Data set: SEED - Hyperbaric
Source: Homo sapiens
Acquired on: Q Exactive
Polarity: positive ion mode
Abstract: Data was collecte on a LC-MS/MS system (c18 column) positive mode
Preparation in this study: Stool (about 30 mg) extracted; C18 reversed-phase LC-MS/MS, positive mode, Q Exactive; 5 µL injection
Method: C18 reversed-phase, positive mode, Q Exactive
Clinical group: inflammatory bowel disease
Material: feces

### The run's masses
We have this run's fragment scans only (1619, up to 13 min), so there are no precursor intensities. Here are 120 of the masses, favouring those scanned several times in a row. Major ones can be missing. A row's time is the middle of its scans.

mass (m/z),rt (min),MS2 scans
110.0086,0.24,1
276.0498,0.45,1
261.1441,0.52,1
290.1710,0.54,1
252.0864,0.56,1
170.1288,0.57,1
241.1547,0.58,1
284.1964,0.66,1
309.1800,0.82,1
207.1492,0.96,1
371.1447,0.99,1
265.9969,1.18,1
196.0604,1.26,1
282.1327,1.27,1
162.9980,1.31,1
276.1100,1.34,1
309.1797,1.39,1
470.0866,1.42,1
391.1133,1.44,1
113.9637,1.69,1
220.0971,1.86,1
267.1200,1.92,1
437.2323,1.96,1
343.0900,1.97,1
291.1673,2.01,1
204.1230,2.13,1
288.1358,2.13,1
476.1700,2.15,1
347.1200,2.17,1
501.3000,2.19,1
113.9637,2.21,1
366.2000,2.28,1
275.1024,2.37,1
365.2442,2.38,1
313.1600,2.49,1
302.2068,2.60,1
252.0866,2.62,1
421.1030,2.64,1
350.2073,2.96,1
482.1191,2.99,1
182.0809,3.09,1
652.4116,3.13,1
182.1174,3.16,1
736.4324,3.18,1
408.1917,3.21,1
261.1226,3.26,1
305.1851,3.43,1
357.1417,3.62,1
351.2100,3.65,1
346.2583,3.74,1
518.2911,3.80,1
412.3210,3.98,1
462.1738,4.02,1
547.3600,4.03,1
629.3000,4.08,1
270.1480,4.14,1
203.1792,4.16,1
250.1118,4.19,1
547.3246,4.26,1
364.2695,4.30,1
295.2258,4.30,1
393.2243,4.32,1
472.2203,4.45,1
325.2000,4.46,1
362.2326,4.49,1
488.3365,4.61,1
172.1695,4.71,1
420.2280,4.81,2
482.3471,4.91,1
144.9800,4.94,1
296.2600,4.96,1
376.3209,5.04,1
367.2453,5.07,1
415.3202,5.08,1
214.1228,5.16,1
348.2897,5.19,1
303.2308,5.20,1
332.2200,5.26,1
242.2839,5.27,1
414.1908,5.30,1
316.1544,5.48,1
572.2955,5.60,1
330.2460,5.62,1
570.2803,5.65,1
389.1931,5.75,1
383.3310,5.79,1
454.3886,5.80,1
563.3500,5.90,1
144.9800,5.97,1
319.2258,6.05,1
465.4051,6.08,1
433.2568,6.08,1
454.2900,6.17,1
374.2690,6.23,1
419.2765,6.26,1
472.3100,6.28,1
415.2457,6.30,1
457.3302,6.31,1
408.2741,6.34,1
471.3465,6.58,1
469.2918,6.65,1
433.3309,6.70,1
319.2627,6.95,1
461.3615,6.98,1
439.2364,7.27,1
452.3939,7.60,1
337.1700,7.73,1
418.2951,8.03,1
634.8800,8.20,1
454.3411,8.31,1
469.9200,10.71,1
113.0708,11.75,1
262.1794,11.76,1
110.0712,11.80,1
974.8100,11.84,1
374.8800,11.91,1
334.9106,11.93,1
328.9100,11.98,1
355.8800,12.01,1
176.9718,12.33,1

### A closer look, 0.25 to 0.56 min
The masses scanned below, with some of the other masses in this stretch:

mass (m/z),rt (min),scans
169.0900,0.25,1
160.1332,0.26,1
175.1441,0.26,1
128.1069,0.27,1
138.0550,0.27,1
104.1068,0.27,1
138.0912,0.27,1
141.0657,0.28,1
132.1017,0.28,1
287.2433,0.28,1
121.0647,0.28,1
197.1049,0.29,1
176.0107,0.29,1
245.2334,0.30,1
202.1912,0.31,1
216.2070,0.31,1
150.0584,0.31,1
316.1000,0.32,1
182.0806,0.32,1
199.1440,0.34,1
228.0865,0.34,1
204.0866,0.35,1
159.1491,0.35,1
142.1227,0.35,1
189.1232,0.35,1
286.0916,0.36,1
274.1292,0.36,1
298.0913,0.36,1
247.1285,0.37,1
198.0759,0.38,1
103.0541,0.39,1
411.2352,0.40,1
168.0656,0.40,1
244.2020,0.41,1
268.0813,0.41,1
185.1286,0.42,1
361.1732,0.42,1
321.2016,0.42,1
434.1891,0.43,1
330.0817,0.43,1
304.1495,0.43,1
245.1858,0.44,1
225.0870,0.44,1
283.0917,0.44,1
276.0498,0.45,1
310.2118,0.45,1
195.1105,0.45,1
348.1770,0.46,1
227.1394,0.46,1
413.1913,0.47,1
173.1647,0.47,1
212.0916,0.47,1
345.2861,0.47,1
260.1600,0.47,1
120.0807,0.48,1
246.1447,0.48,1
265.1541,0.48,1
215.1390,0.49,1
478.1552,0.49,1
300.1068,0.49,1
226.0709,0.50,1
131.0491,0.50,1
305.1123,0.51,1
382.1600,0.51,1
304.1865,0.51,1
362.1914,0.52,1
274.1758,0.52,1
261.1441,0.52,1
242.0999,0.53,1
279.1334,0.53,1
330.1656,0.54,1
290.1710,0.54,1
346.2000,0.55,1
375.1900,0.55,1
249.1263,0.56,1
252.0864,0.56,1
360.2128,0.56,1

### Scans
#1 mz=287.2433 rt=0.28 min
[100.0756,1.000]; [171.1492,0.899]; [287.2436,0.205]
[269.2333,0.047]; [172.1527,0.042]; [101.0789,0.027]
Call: Likely N1,N12-Diacetylspermine, CC(=O)NCCCNCCCCNCCCNC(C)=O (C14H30N4O2, [M+H]+). Likely class: Carboximidic acids and derivatives.
Fragment ions: 100.0756 = C5H10NO+ (*CCCNC(C)=O) | 171.1492 = C9H19N2O+ (*CCCCNCCCNC(C)=O) | 269.2333 = C14H29N4O+ | 287.2436 = C14H31N4O2+ (precursor)
Structure candidates for C14H30N4O2 [M+H]+, most likely first: N1,N12-Diacetylspermine, CC(=O)NCCCNCCCCNCCCNC(C)=O (73%) | something else (27%)

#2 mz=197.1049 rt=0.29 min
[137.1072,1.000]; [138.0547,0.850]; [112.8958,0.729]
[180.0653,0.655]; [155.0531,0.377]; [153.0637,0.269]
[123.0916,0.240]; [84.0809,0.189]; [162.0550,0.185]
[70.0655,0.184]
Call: Composition C8H18KN2O+; not identified further. This ion alone may not settle the call.

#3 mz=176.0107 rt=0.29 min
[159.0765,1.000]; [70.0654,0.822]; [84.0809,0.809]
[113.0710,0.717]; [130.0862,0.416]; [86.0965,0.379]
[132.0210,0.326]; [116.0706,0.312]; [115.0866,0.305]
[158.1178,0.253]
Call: Tentative composition C7H7KNO2+. This ion alone may not settle the call. Some main peaks are unassigned, so the spectrum may be mixed.

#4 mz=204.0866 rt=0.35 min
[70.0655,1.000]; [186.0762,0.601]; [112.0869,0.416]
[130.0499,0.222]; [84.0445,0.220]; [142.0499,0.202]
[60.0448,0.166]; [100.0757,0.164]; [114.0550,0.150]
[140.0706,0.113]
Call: Likely formula C8H13NO5 ([M+H]+, ion C8H14NO5+).
Fragment ions: 60.0448 = C2H6NO+ | 70.0655 = C4H8N+ | 84.0445 = C4H6NO+ | 100.0757 = C5H10NO+ | 114.0550 = C5H8NO2+ | 130.0499 = C5H8NO3+ | 140.0706 = C7H10NO2+ | 142.0499 = C6H8NO3+ | 186.0762 = C8H12NO4+

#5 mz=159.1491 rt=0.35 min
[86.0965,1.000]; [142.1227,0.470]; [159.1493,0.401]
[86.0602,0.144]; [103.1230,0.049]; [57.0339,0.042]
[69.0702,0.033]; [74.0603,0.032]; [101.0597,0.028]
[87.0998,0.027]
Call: C3:0 Cadaverine, C8H18N2O, [M+H]+, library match (level 2). SMILES CCC(=O)NCCCCCN A positional isomer or stereoisomer could give the same spectrum.
Fragment ions: 57.0339 = C3H5O+ | 69.0702 = C5H9+ | 74.0603 = C3H8NO+ | 86.0602 = C4H8NO+ (*CNC(=O)CC) | 86.0965 = C5H12N+ (*CCCCCN) | 103.1230 = C5H15N2+ (*NCCCCCN) | 142.1227 = C8H16NO+ | 159.1493 = C8H19N2O+ (precursor)

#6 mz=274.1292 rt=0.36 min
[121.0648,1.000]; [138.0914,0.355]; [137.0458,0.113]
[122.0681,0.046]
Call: Fragments with one fitting formula: 138.0914 C8H12NO+, 137.0458 C5H5N4O+, 121.0648 C8H9O+. Candidate ion formulas, none certain: C13H24NOS2+, score 0.35.

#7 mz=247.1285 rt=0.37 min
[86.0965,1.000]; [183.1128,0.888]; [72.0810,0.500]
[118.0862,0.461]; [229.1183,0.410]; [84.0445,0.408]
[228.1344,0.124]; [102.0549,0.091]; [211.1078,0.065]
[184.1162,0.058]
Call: [M+H]+ of C10H18N2O5; a weak lead is H-glu-val-oh, CC(C)C(NC(=O)C(N)CCC(=O)O)C(=O)O or something close to it.
Fragment ions: 72.0810 = C4H10N+ | 84.0445 = C4H6NO+ | 86.0965 = C5H12N+ | 102.0549 = C4H8NO2+ | 118.0862 = C5H12NO2+ | 183.1128 = C9H15N2O2+ | 211.1078 = C10H15N2O3+ | 229.1183 = C10H17N2O4+
Structure candidates for C10H18N2O5 [M+H]+, most likely first: H-glu-val-oh, CC(C)C(NC(=O)C(N)CCC(=O)O)C(=O)O (42%) | gamma-glutamylvaline, CC(C)C(NC(=O)CCC(N)C(=O)O)C(=O)O (11%) | something else (47%)

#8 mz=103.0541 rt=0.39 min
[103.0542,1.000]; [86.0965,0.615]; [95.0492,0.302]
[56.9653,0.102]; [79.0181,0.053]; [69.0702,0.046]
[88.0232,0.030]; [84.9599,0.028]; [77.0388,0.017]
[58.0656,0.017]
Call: Not annotated.

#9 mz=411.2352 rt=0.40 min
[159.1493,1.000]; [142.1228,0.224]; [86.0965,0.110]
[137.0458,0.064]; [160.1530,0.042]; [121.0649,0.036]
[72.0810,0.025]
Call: Fragments with one fitting formula: 159.1493 C8H19N2O+, 142.1228 C8H16NO+, 137.0458 C5H5N4O+, 86.0965 C5H12N+. Candidate ion formulas, none certain: C18H31N6O5+, score 0.24.

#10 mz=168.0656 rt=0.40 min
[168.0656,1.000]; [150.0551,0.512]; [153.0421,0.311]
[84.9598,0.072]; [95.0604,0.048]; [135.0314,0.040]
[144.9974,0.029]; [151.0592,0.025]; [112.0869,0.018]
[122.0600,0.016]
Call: Likely formula C8H9NO3 ([M+H]+, ion C8H10NO3+).
Fragment ions: 150.0551 = C8H8NO2+ | 153.0421 = C7H7NO3+• | 168.0656 = C8H10NO3+ (precursor)
Structure candidates for C8H9NO3 [M+H]+, most likely first: 4-hydroxy-3-(methylamino)benzoic acid, CNc1cc(C(=O)O)ccc1O (15%) | something else (85%)

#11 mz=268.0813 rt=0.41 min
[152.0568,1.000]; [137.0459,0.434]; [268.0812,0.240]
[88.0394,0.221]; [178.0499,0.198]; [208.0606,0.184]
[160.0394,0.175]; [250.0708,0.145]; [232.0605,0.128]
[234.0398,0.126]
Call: Tentative composition C12H14NO6+.
Fragment ions: 88.0394 = C3H6NO2+ | 160.0394 = C9H6NO2+ | 178.0499 = C9H8NO3+ | 208.0606 = C10H10NO4+ | 232.0605 = C12H10NO4+ | 234.0398 = C11H8NO5+ | 250.0708 = C12H12NO5+ | 268.0812 = C12H14NO6+ (precursor)

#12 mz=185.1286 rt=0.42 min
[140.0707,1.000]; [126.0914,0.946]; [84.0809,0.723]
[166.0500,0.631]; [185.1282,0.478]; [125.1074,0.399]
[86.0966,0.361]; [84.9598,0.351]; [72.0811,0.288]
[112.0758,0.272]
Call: Tentative composition C9H17N2O2+.
Fragment ions: 72.0811 = C4H10N+ | 84.0809 = C5H10N+ | 86.0966 = C5H12N+ | 112.0758 = C6H10NO+ | 125.1074 = C7H13N2+ | 126.0914 = C7H12NO+ | 140.0707 = C7H10NO2+ | 185.1282 = C9H17N2O2+ (precursor)
Structure candidates for C9H16N2O2 [M+H]+, most likely first: CC(=O)NCCCCCNC=C=O (in silico) (10%) | N-(4-acetamidobutyl)prop-2-enamide, C=CC(=O)NCCCCNC(C)=O (in silico) (5%) | something else (85%)

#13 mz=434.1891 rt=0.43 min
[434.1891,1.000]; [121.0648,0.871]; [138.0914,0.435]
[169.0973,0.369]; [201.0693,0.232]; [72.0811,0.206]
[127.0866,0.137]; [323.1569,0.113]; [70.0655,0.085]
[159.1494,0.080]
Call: Likely formula C17H31N5O4S2 ([M+H]+, ion C17H32N5O4S2+). This scan alone may not settle the call.
Fragment ions: 70.0655 = C4H8N+ | 72.0811 = C4H10N+ | 121.0648 = C8H9O+ | 127.0866 = C6H11N2O+ | 138.0914 = C8H12NO+ | 159.1494 = C8H19N2O+ | 169.0973 = C8H13N2O2+ | 323.1569 = C12H27N4O2S2+ | 434.1891 = C17H32N5O4S2+ (precursor)

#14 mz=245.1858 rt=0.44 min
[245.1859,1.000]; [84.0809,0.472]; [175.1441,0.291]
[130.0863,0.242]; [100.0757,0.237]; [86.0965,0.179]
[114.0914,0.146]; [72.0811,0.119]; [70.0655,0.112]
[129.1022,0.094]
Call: Likely formula C12H24N2O3 ([M+H]+, ion C12H25N2O3+). Likely class: Carboxylic acids and derivatives.
Fragment ions: 70.0655 = C4H8N+ | 72.0811 = C4H10N+ | 84.0809 = C5H10N+ | 86.0965 = C5H12N+ | 100.0757 = C5H10NO+ | 114.0914 = C6H12NO+ | 129.1022 = C6H13N2O+ | 130.0863 = C6H12NO2+ | 175.1441 = C8H19N2O2+ | 245.1859 = C12H25N2O3+ (precursor)

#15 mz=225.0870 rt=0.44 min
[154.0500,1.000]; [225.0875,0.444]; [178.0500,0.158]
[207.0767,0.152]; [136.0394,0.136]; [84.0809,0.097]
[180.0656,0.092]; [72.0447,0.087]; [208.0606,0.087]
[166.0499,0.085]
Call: Likely formula C10H12N2O4 ([M+H]+, ion C10H13N2O4+). Likely class: Benzene and substituted derivatives.
Fragment ions: 72.0447 = C3H6NO+ | 84.0809 = C5H10N+ | 136.0394 = C7H6NO2+ | 154.0500 = C7H8NO3+ | 166.0499 = C8H8NO3+ | 178.0500 = C9H8NO3+ | 180.0656 = C9H10NO3+ | 207.0767 = C10H11N2O3+ | 208.0606 = C10H10NO4+ | 225.0875 = C10H13N2O4+ (precursor)
Structure candidates for C10H12N2O4 [M+H]+, most likely first: 3-(3-aminopropanoylamino)-4-hydroxybenzoic acid, NCCC(=O)Nc1cc(C(=O)O)ccc1O (18%) | 5-(3-aminopropanoylamino)-2-hydroxybenzoic acid, NCCC(=O)Nc1ccc(O)c(C(=O)O)c1 (11%) | NCCC(=O)c1cc(O)c(O)cc1NC=O (in silico) (3%) | something else (68%)

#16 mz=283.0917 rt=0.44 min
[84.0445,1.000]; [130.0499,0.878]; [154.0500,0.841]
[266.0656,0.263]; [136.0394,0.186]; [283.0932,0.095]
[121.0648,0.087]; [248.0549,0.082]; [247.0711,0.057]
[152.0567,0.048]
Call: Likely formula C12H14N2O6 ([M+H]+, ion C12H15N2O6+). Likely class: Carboxylic acids and derivatives.
Fragment ions: 84.0445 = C4H6NO+ | 121.0648 = C8H9O+ | 130.0499 = C5H8NO3+ | 136.0394 = C7H6NO2+ | 154.0500 = C7H8NO3+ | 247.0711 = C12H11N2O4+ | 248.0549 = C12H10NO5+ | 266.0656 = C12H12NO6+ | 283.0932 = C12H15N2O6+ (precursor)
Structure candidates for C12H14N2O6 [M+H]+, most likely first: NC(CCC(=O)Nc1ccc(O)c(C(=O)O)c1)C(=O)O (6%) | NC(CCC(=O)Nc1cc(C(=O)O)ccc1O)C(=O)O (in silico) (4%) | something else (90%)

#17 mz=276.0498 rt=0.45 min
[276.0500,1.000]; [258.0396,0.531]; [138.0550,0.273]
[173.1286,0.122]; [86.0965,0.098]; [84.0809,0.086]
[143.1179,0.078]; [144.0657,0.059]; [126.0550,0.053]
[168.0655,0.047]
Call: Mass differences fit H2O to 258.0396. Fragments with one fitting formula: 168.0655 C8H10NO3+, 138.0550 C7H8NO2+, 126.0550 C6H8NO2+.

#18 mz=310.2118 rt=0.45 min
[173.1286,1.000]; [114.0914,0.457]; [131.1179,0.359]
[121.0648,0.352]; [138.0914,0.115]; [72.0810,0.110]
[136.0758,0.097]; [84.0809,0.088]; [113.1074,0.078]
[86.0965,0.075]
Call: Tentative composition C16H28N3O3+. This spectrum alone may not be enough to confirm it.
Fragment ions: 72.0810 = C4H10N+ | 84.0809 = C5H10N+ | 86.0965 = C5H12N+ | 113.1074 = C6H13N2+ | 114.0914 = C6H12NO+ | 121.0648 = C8H9O+ | 131.1179 = C6H15N2O+ | 136.0758 = C8H10NO+ | 138.0914 = C8H12NO+ | 173.1286 = C8H17N2O2+

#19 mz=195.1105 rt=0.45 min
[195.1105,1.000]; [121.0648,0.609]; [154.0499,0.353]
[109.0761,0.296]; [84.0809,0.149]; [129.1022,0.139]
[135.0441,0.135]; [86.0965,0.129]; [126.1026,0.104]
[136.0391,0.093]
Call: Likely formula C8H16N2O2 ([M+Na]+, ion C8H16N2NaO2+). Likely class: Carboxylic acids and derivatives. This ion alone may not settle the call.
Fragment ions: 84.0809 = C5H10N+ | 86.0965 = C5H12N+ | 109.0761 = C6H9N2+ | 121.0648 = C8H9O+ | 129.1022 = C6H13N2O+ | 195.1105 = C8H16N2NaO2+ (precursor)

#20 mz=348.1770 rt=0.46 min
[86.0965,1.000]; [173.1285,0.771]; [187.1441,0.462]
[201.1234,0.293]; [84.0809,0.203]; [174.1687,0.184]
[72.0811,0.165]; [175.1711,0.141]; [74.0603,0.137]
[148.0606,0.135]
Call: Likely formula C14H25N3O7 ([M+H]+, ion C14H26N3O7+).
Fragment ions: 72.0811 = C4H10N+ | 74.0603 = C3H8NO+ | 84.0809 = C5H10N+ | 86.0965 = C5H12N+ | 148.0606 = C5H10NO4+ | 173.1285 = C8H17N2O2+ | 187.1441 = C9H19N2O2+ | 201.1234 = C9H17N2O3+
Structure candidates for C14H25N3O7 [M+H]+, most likely first: Leu-Ser-Glu, CC(C)CC(N)C(=O)NC(CO)C(=O)NC(CCC(=O)O)C(=O)O (17%) | something else (83%)

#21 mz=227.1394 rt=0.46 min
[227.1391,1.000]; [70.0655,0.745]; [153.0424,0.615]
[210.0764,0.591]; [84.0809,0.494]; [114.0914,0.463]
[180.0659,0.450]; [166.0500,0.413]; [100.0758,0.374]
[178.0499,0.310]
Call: Tentative composition C11H19N2O3+.
Fragment ions: 70.0655 = C4H8N+ | 84.0809 = C5H10N+ | 100.0758 = C5H10NO+ | 114.0914 = C6H12NO+ | 153.0424 = C7H7NO3+• | 227.1391 = C11H19N2O3+ (precursor)

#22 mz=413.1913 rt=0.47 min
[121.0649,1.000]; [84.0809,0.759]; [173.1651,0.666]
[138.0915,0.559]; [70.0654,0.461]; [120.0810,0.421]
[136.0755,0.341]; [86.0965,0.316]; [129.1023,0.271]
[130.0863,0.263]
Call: Candidate ion formulas, none certain: C19H29N2O8+, score 0.62. If C19H29N2O8+: fragments: 173.1651 C9H21N2O+, 138.0915 C8H12NO+, 136.0755 C8H10NO+, 130.0863 C6H12NO2+, 129.1023 C6H13N2O+, 121.0649 C8H9O+, 120.0810 C8H10N+, 86.0965 C5H12N+, 84.0809 C5H10N+, 70.0654 C4H8N+.

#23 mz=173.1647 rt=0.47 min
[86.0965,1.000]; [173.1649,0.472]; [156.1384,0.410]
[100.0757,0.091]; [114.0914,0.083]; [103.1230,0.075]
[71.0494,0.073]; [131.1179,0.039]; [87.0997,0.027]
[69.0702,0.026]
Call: Composition C9H21N2O+; not identified further. Likely class: Carboximidic acids and derivatives.
Fragment ions: 71.0494 = C4H7O+ | 86.0965 = C5H12N+ | 100.0757 = C5H10NO+ | 103.1230 = C5H15N2+ | 114.0914 = C6H12NO+ | 156.1384 = C9H18NO+ | 173.1649 = C9H21N2O+ (precursor)

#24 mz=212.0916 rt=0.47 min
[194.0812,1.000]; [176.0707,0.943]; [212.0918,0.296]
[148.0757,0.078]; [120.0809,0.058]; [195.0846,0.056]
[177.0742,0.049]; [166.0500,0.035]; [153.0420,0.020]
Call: Composition C10H14NO4+; not identified further. Likely class: Benzene and substituted derivatives.
Fragment ions: 120.0809 = C8H10N+ | 148.0757 = C9H10NO+ | 176.0707 = C10H10NO2+ | 194.0812 = C10H12NO3+ | 212.0918 = C10H14NO4+ (precursor)

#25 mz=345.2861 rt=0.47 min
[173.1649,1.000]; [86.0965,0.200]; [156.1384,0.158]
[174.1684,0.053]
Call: Candidate ion formulas, none certain: C17H37N4O3+, score 0.68. The first would be C17H36N4O3 as [M+H]+. If C17H37N4O3+: fragment formulas: 173.1649 C9H21N2O+, 156.1384 C9H18NO+, 86.0965 C5H12N+.

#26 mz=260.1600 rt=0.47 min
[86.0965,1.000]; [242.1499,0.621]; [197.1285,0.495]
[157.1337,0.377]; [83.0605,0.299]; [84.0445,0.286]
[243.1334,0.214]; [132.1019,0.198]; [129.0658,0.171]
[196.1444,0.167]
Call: Likely formula C11H21N3O4 ([M+H]+, ion C11H22N3O4+).
Fragment ions: 83.0605 = C4H7N2+ | 84.0445 = C4H6NO+ | 86.0965 = C5H12N+ | 129.0658 = C5H9N2O2+ | 132.1019 = C6H14NO2+ | 157.1337 = C8H17N2O+ | 196.1444 = C10H18N3O+ | 197.1285 = C10H17N2O2+ | 242.1499 = C11H20N3O3+ | 243.1334 = C11H19N2O4+
Structure candidates for C11H21N3O4 [M+H]+, most likely first: Gln-Ile, CCC(C)C(NC(=O)C(N)CCC(N)=O)C(=O)O (10%) | Gln-Leu, CC(C)CC(NC(=O)C(N)CCC(N)=O)C(=O)O (6%) | something else (84%)

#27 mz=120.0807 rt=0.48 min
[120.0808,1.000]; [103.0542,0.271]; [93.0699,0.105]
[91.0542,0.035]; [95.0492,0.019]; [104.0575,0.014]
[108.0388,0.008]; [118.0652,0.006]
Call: Composition C8H10N+; not identified further.
Fragment ions: 91.0542 = C7H7+ | 93.0699 = C7H9+ | 103.0542 = C8H7+ | 120.0808 = C8H10N+ (precursor)

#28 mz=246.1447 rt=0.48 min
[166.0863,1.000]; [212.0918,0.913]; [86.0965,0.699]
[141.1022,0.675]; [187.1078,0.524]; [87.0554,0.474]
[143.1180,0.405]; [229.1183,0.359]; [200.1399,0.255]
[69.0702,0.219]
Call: Likely formula C10H19N3O4 ([M+H]+, ion C10H20N3O4+). Likely class: Carboxylic acids and derivatives.
Fragment ions: 69.0702 = C5H9+ | 86.0965 = C5H12N+ | 87.0554 = C3H7N2O+ | 141.1022 = C7H13N2O+ | 143.1180 = C7H15N2O+ | 166.0863 = C9H12NO2+ | 187.1078 = C8H15N2O3+ | 200.1399 = C9H18N3O2+ | 229.1183 = C10H17N2O4+
Structure candidates for C10H19N3O4 [M+H]+, most likely first: Asparaginyl-Isoleucine, CCC(C)C(NC(=O)C(N)CC(N)=O)C(=O)O (18%) | Asn-Leu, CC(C)CC(NC(=O)C(N)CC(N)=O)C(=O)O (4%) | something else (78%)

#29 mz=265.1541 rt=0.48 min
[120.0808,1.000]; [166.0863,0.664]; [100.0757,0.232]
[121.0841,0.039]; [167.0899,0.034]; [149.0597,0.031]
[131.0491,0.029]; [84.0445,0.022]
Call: [M+H]+ of C14H20N2O3; a weak lead is 2-(5-aminopentanoylamino)-3-phenylpropanoic acid, NCCCCC(=O)NC(Cc1ccccc1)C(=O)O or something close to it. Likely class: Carboxylic acids and derivatives.
Fragment ions: 100.0757 = C5H10NO+ | 120.0808 = C8H10N+ | 166.0863 = C9H12NO2+
Structure candidates for C14H20N2O3 [M+H]+, most likely first: 2-(5-aminopentanoylamino)-3-phenylpropanoic acid, NCCCCC(=O)NC(Cc1ccccc1)C(=O)O (24%) | 2-(4-aminopentanoylamino)-3-phenylpropanoic acid, CC(N)CCC(=O)NC(Cc1ccccc1)C(=O)O (11%) | 2-[(4-amino-2-methylbutanoyl)amino]-3-phenylpropanoic acid, CC(CCN)C(=O)NC(Cc1ccccc1)C(=O)O (4%) | something else (61%)

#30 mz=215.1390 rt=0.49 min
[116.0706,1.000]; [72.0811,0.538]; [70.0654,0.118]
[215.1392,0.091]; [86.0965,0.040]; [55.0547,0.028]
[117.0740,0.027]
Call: [M+H]+, C10H18N2O3, CC(C)C(N)C(=O)N1CCCC1C(=O)O, Valylproline [level 2] Stereochemistry is not determined.
Fragment ions: 55.0547 = C4H7+ | 70.0654 = C4H8N+ pyrrolinium (proline/pyrrolidine immonium) | 72.0811 = C4H10N+ valine immonium | 86.0965 = C5H12N+ | 116.0706 = C5H10NO2+ (*N1CCCC1C(=O)O) | 215.1392 = C10H19N2O3+ (precursor)

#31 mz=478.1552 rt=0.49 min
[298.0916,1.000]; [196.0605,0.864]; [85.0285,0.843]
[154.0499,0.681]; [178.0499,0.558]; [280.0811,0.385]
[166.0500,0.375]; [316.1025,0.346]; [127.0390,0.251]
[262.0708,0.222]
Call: Composition C19H28NO13+; not identified further.
Fragment ions: 85.0285 = C4H5O2+ | 127.0390 = C6H7O3+ | 154.0499 = C7H8NO3+ | 166.0500 = C8H8NO3+ | 178.0499 = C9H8NO3+ | 196.0605 = C9H10NO4+ | 262.0708 = C13H12NO5+ | 280.0811 = C13H14NO6+ | 298.0916 = C13H16NO7+ | 316.1025 = C13H18NO8+

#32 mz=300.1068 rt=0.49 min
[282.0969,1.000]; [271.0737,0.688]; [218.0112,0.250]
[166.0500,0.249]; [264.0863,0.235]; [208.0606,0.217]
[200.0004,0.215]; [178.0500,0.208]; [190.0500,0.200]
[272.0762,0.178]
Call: Composition C13H18NO7+; not identified further.
Fragment ions: 166.0500 = C8H8NO3+ | 178.0500 = C9H8NO3+ | 190.0500 = C10H8NO3+ | 208.0606 = C10H10NO4+ | 264.0863 = C13H14NO5+ | 282.0969 = C13H16NO6+

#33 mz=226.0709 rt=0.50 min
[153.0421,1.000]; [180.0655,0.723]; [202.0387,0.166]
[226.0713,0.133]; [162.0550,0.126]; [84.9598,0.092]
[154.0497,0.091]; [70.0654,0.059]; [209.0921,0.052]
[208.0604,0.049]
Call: Likely formula C10H11NO5 ([M+H]+, ion C10H12NO5+). Likely class: Carboxylic acids and derivatives.
Fragment ions: 70.0654 = C4H8N+ | 153.0421 = C7H7NO3+• | 154.0497 = C7H8NO3+ | 162.0550 = C9H8NO2+ | 180.0655 = C9H10NO3+ | 208.0604 = C10H10NO4+ | 226.0713 = C10H12NO5+ (precursor)

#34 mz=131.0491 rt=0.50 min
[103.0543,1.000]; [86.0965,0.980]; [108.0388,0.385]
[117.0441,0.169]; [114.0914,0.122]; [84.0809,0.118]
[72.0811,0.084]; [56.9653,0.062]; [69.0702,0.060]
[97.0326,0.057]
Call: Mass differences fit CO to 103.0543. Fragments with one fitting formula: 117.0441 C7H5N2+, 103.0543 C8H7+, 84.0809 C5H10N+, 69.0702 C5H9+.

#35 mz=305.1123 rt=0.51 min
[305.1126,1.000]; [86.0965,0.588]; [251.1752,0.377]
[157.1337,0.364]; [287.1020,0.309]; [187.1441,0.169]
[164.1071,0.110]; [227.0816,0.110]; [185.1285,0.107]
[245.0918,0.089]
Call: Mass differences fit H2O to 287.1020, C2H4O2 to 245.0918. Fragments with one fitting formula: 164.1071 C10H14NO+, 86.0965 C5H12N+.

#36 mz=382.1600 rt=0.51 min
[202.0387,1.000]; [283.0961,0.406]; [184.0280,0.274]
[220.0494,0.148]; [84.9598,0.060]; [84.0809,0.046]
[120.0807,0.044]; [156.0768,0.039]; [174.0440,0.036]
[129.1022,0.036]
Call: Tentative composition C17H24N3O7+. This scan alone may not settle the call.

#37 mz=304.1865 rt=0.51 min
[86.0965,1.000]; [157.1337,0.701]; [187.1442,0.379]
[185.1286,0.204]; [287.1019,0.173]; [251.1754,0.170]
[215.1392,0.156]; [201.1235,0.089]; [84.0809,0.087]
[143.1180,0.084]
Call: Likely formula C13H25N3O5 ([M+H]+, ion C13H26N3O5+).
Fragment ions: 84.0809 = C5H10N+ | 86.0965 = C5H12N+ | 143.1180 = C7H15N2O+ | 157.1337 = C8H17N2O+ | 185.1286 = C9H17N2O2+ | 187.1442 = C9H19N2O2+ | 201.1235 = C9H17N2O3+ | 215.1392 = C10H19N2O3+
Structure candidates for C13H25N3O5 [M+H]+, most likely first: Leu-Ala-Thr, CC(C)CC(N)C(=O)NC(C)C(=O)NC(C(=O)O)C(C)O (11%) | something else (89%)

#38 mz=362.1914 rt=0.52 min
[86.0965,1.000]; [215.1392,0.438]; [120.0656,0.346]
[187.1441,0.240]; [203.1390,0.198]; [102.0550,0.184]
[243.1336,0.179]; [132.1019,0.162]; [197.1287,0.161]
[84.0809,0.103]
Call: Likely formula C15H27N3O7 ([M+H]+, ion C15H28N3O7+). Likely class: Polypeptides.
Fragment ions: 84.0809 = C5H10N+ | 86.0965 = C5H12N+ | 102.0550 = C4H8NO2+ | 120.0656 = C4H10NO3+ | 132.1019 = C6H14NO2+ | 187.1441 = C9H19N2O2+ | 197.1287 = C10H17N2O2+ | 203.1390 = C9H19N2O3+ | 215.1392 = C10H19N2O3+ | 243.1336 = C11H19N2O4+
Structure candidates for C15H27N3O7 [M+H]+, most likely first: Leu-Glu-Thr, CC(C)CC(N)C(=O)NC(CCC(=O)O)C(=O)NC(C(=O)O)C(C)O (9%) | Ile-Glu-Thr, CCC(C)C(N)C(=O)NC(CCC(=O)O)C(=O)NC(C(=O)O)C(C)O (5%) | Leu-Thr-Glu, CC(C)CC(N)C(=O)NC(C(=O)NC(CCC(=O)O)C(=O)O)C(C)O (4%) | something else (82%)

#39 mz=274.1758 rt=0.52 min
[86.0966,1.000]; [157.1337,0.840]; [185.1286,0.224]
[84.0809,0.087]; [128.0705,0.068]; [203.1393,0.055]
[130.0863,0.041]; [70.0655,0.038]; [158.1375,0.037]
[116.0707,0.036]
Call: Likely formula C12H23N3O4 ([M+H]+, ion C12H24N3O4+). Likely class: Polypeptides.
Fragment ions: 84.0809 = C5H10N+ | 86.0966 = C5H12N+ | 128.0705 = C6H10NO2+ | 130.0863 = C6H12NO2+ | 157.1337 = C8H17N2O+ | 185.1286 = C9H17N2O2+ | 203.1393 = C9H19N2O3+
Structure candidates for C12H23N3O4 [M+H]+, most likely first: Ile-Ala-Ala, CCC(C)C(N)C(=O)NC(C)C(=O)NC(C)C(=O)O (15%) | Leu-Ala-Ala, CC(C)CC(N)C(=O)NC(C)C(=O)NC(C)C(=O)O (11%) | something else (74%)

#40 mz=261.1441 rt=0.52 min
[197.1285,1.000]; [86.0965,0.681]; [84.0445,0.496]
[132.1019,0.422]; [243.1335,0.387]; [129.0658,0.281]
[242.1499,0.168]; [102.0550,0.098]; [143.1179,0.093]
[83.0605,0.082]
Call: Likely formula C11H20N2O5 ([M+H]+, ion C11H21N2O5+). Likely class: Carboxylic acids and derivatives.
Fragment ions: 83.0605 = C4H7N2+ | 84.0445 = C4H6NO+ | 86.0965 = C5H12N+ | 102.0550 = C4H8NO2+ | 129.0658 = C5H9N2O2+ | 132.1019 = C6H14NO2+ | 143.1179 = C7H15N2O+ | 197.1285 = C10H17N2O2+ | 243.1335 = C11H19N2O4+
Structure candidates for C11H20N2O5 [M+H]+, most likely first: glutamylisoleucine, CCC(C)C(NC(=O)C(N)CCC(=O)O)C(=O)O (43%) | Glu-Leu, CC(C)CC(NC(=O)C(N)CCC(=O)O)C(=O)O (3%) | gamma-Glu-Ile, CCC(C)C(NC(=O)CCC(N)C(=O)O)C(=O)O (3%) | something else (51%)

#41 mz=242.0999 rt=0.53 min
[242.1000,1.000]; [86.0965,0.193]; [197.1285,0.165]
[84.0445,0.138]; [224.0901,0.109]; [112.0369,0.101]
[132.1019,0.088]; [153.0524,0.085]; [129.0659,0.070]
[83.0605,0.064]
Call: Tentatively pantothenic acid, CC(C)(CO)C(O)C(=O)NCCC(=O)O (C9H17NO5, [M+Na]+).
Fragment ions: 84.0445 = C4H6NO+ | 86.0965 = C5H12N+ | 112.0369 = C3H7NNaO2+ | 132.1019 = C6H14NO2+ | 153.0524 = C6H10NaO3+ | 224.0901 = C9H15NNaO4+ | 242.1000 = C9H17NNaO5+ (precursor)
Structure candidates for C9H17NO5 [M+Na]+, most likely first: pantothenic acid, CC(C)(CO)C(O)C(=O)NCCC(=O)O (59%) | something else (41%)

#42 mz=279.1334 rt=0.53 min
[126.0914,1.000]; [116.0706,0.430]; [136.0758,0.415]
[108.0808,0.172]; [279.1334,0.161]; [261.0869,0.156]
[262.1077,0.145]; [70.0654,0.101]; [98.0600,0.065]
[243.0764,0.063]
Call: [M+H]+ of C14H18N2O4; a weak lead is tyrosyl-proline, NC(Cc1ccc(O)cc1)C(=O)N1CCCC1C(=O)O or something close to it. This scan alone may not settle the call.
Fragment ions: 70.0654 = C4H8N+ | 98.0600 = C5H8NO+ | 108.0808 = C7H10N+ | 116.0706 = C5H10NO2+ | 126.0914 = C7H12NO+ | 136.0758 = C8H10NO+ | 262.1077 = C14H16NO4+ | 279.1334 = C14H19N2O4+ (precursor)

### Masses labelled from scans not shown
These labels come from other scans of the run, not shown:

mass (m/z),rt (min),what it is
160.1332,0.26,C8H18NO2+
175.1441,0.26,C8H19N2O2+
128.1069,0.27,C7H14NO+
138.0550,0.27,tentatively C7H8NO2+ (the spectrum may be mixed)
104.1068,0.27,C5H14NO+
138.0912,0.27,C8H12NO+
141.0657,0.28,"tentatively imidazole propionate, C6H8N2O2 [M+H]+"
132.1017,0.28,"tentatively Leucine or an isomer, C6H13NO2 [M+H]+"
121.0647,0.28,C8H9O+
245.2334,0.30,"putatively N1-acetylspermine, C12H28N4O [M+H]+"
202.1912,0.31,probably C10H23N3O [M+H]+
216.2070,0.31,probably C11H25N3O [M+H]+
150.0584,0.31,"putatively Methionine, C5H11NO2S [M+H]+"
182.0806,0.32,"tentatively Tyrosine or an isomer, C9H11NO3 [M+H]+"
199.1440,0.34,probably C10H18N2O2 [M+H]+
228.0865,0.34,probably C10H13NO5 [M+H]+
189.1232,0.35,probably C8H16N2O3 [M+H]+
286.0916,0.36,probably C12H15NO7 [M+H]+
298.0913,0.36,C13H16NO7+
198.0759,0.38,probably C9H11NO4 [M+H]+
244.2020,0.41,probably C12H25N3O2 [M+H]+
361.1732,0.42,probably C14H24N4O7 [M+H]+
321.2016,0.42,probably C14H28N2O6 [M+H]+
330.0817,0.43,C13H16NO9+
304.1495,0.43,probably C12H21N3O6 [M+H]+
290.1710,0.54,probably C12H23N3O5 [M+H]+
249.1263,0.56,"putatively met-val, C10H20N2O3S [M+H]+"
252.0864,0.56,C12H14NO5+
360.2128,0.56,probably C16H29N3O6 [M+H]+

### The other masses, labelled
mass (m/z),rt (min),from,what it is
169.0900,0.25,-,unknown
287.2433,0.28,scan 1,"likely N1,N12-Diacetylspermine, C14H30N4O2 [M+H]+"
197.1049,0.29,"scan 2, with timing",probably [M+K]+ of the molecule that gives 159.1491 (putatively C3:0 Cadaverine)
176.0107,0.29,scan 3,tentatively C7H7KNO2+ (the spectrum may be mixed)
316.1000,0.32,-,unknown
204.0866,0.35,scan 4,probably C8H13NO5 [M+H]+
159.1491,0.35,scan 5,"putatively C3:0 Cadaverine, C8H18N2O [M+H]+"
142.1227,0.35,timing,probably [M+H-NH3]+ of the molecule that gives 159.1491 (putatively C3:0 Cadaverine)
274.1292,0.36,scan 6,unknown
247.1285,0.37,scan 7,"tentatively H-glu-val-oh or an isomer, C10H18N2O5 [M+H]+"
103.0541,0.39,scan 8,unknown
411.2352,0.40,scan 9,unknown
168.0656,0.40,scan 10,probably C8H9NO3 [M+H]+
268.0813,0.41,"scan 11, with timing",probably [M+H-H2O]+ of the molecule that gives 286.0916 (C12H15NO7)
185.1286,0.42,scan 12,tentatively C9H17N2O2+
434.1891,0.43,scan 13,probably C17H31N5O4S2 [M+H]+
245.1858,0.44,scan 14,probably C12H24N2O3 [M+H]+
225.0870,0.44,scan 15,probably C10H12N2O4 [M+H]+
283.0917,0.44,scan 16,probably C12H14N2O6 [M+H]+
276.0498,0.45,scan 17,unknown
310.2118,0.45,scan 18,tentatively C16H28N3O3+
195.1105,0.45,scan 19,probably C8H16N2O2 [M+Na]+
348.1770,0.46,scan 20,probably C14H25N3O7 [M+H]+
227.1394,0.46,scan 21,tentatively C11H19N2O3+
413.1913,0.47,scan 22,unknown
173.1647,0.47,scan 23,C9H21N2O+
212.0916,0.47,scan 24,C10H14NO4+
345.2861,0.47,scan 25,unknown
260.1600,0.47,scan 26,probably C11H21N3O4 [M+H]+
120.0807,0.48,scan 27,C8H10N+
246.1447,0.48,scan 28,probably C10H19N3O4 [M+H]+
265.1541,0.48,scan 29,"tentatively 2-(5-aminopentanoylamino)-3-phenylpropanoic acid or an isomer, C14H20N2O3 [M+H]+"
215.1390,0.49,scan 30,"putatively Valylproline, C10H18N2O3 [M+H]+"
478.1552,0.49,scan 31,C19H28NO13+
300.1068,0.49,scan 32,C13H18NO7+
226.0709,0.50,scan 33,probably C10H11NO5 [M+H]+
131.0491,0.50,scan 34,unknown
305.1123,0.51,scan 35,unknown
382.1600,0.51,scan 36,tentatively C17H24N3O7+
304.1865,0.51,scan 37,probably C13H25N3O5 [M+H]+
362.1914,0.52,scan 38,probably C15H27N3O7 [M+H]+
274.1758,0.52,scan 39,probably C12H23N3O4 [M+H]+
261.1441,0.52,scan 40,probably C11H20N2O5 [M+H]+
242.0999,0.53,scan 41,"tentatively pantothenic acid, C9H17NO5 [M+Na]+"
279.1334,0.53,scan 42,"tentatively tyrosyl-proline or an isomer, C14H18N2O4 [M+H]+"
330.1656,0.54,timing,probably [M+H-H2O]+ of the molecule that gives 348.1770 (C14H25N3O7)
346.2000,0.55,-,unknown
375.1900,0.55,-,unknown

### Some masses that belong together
- At 0.35 min, 3 masses probably come from one molecule, putatively C3:0 Cadaverine (C8H18N2O): 159.1491 [M+H]+, 197.1049 [M+K]+ and 142.1227 [M+H-NH3]+.
- At 0.36 min, 2 masses probably come from one molecule, C12H15NO7: 286.0916 [M+H]+ and 268.0813 [M+H-H2O]+.
- At 0.46 min, 2 masses probably come from one molecule, C14H25N3O7: 348.1770 [M+H]+ and 330.1656 [M+H-H2O]+.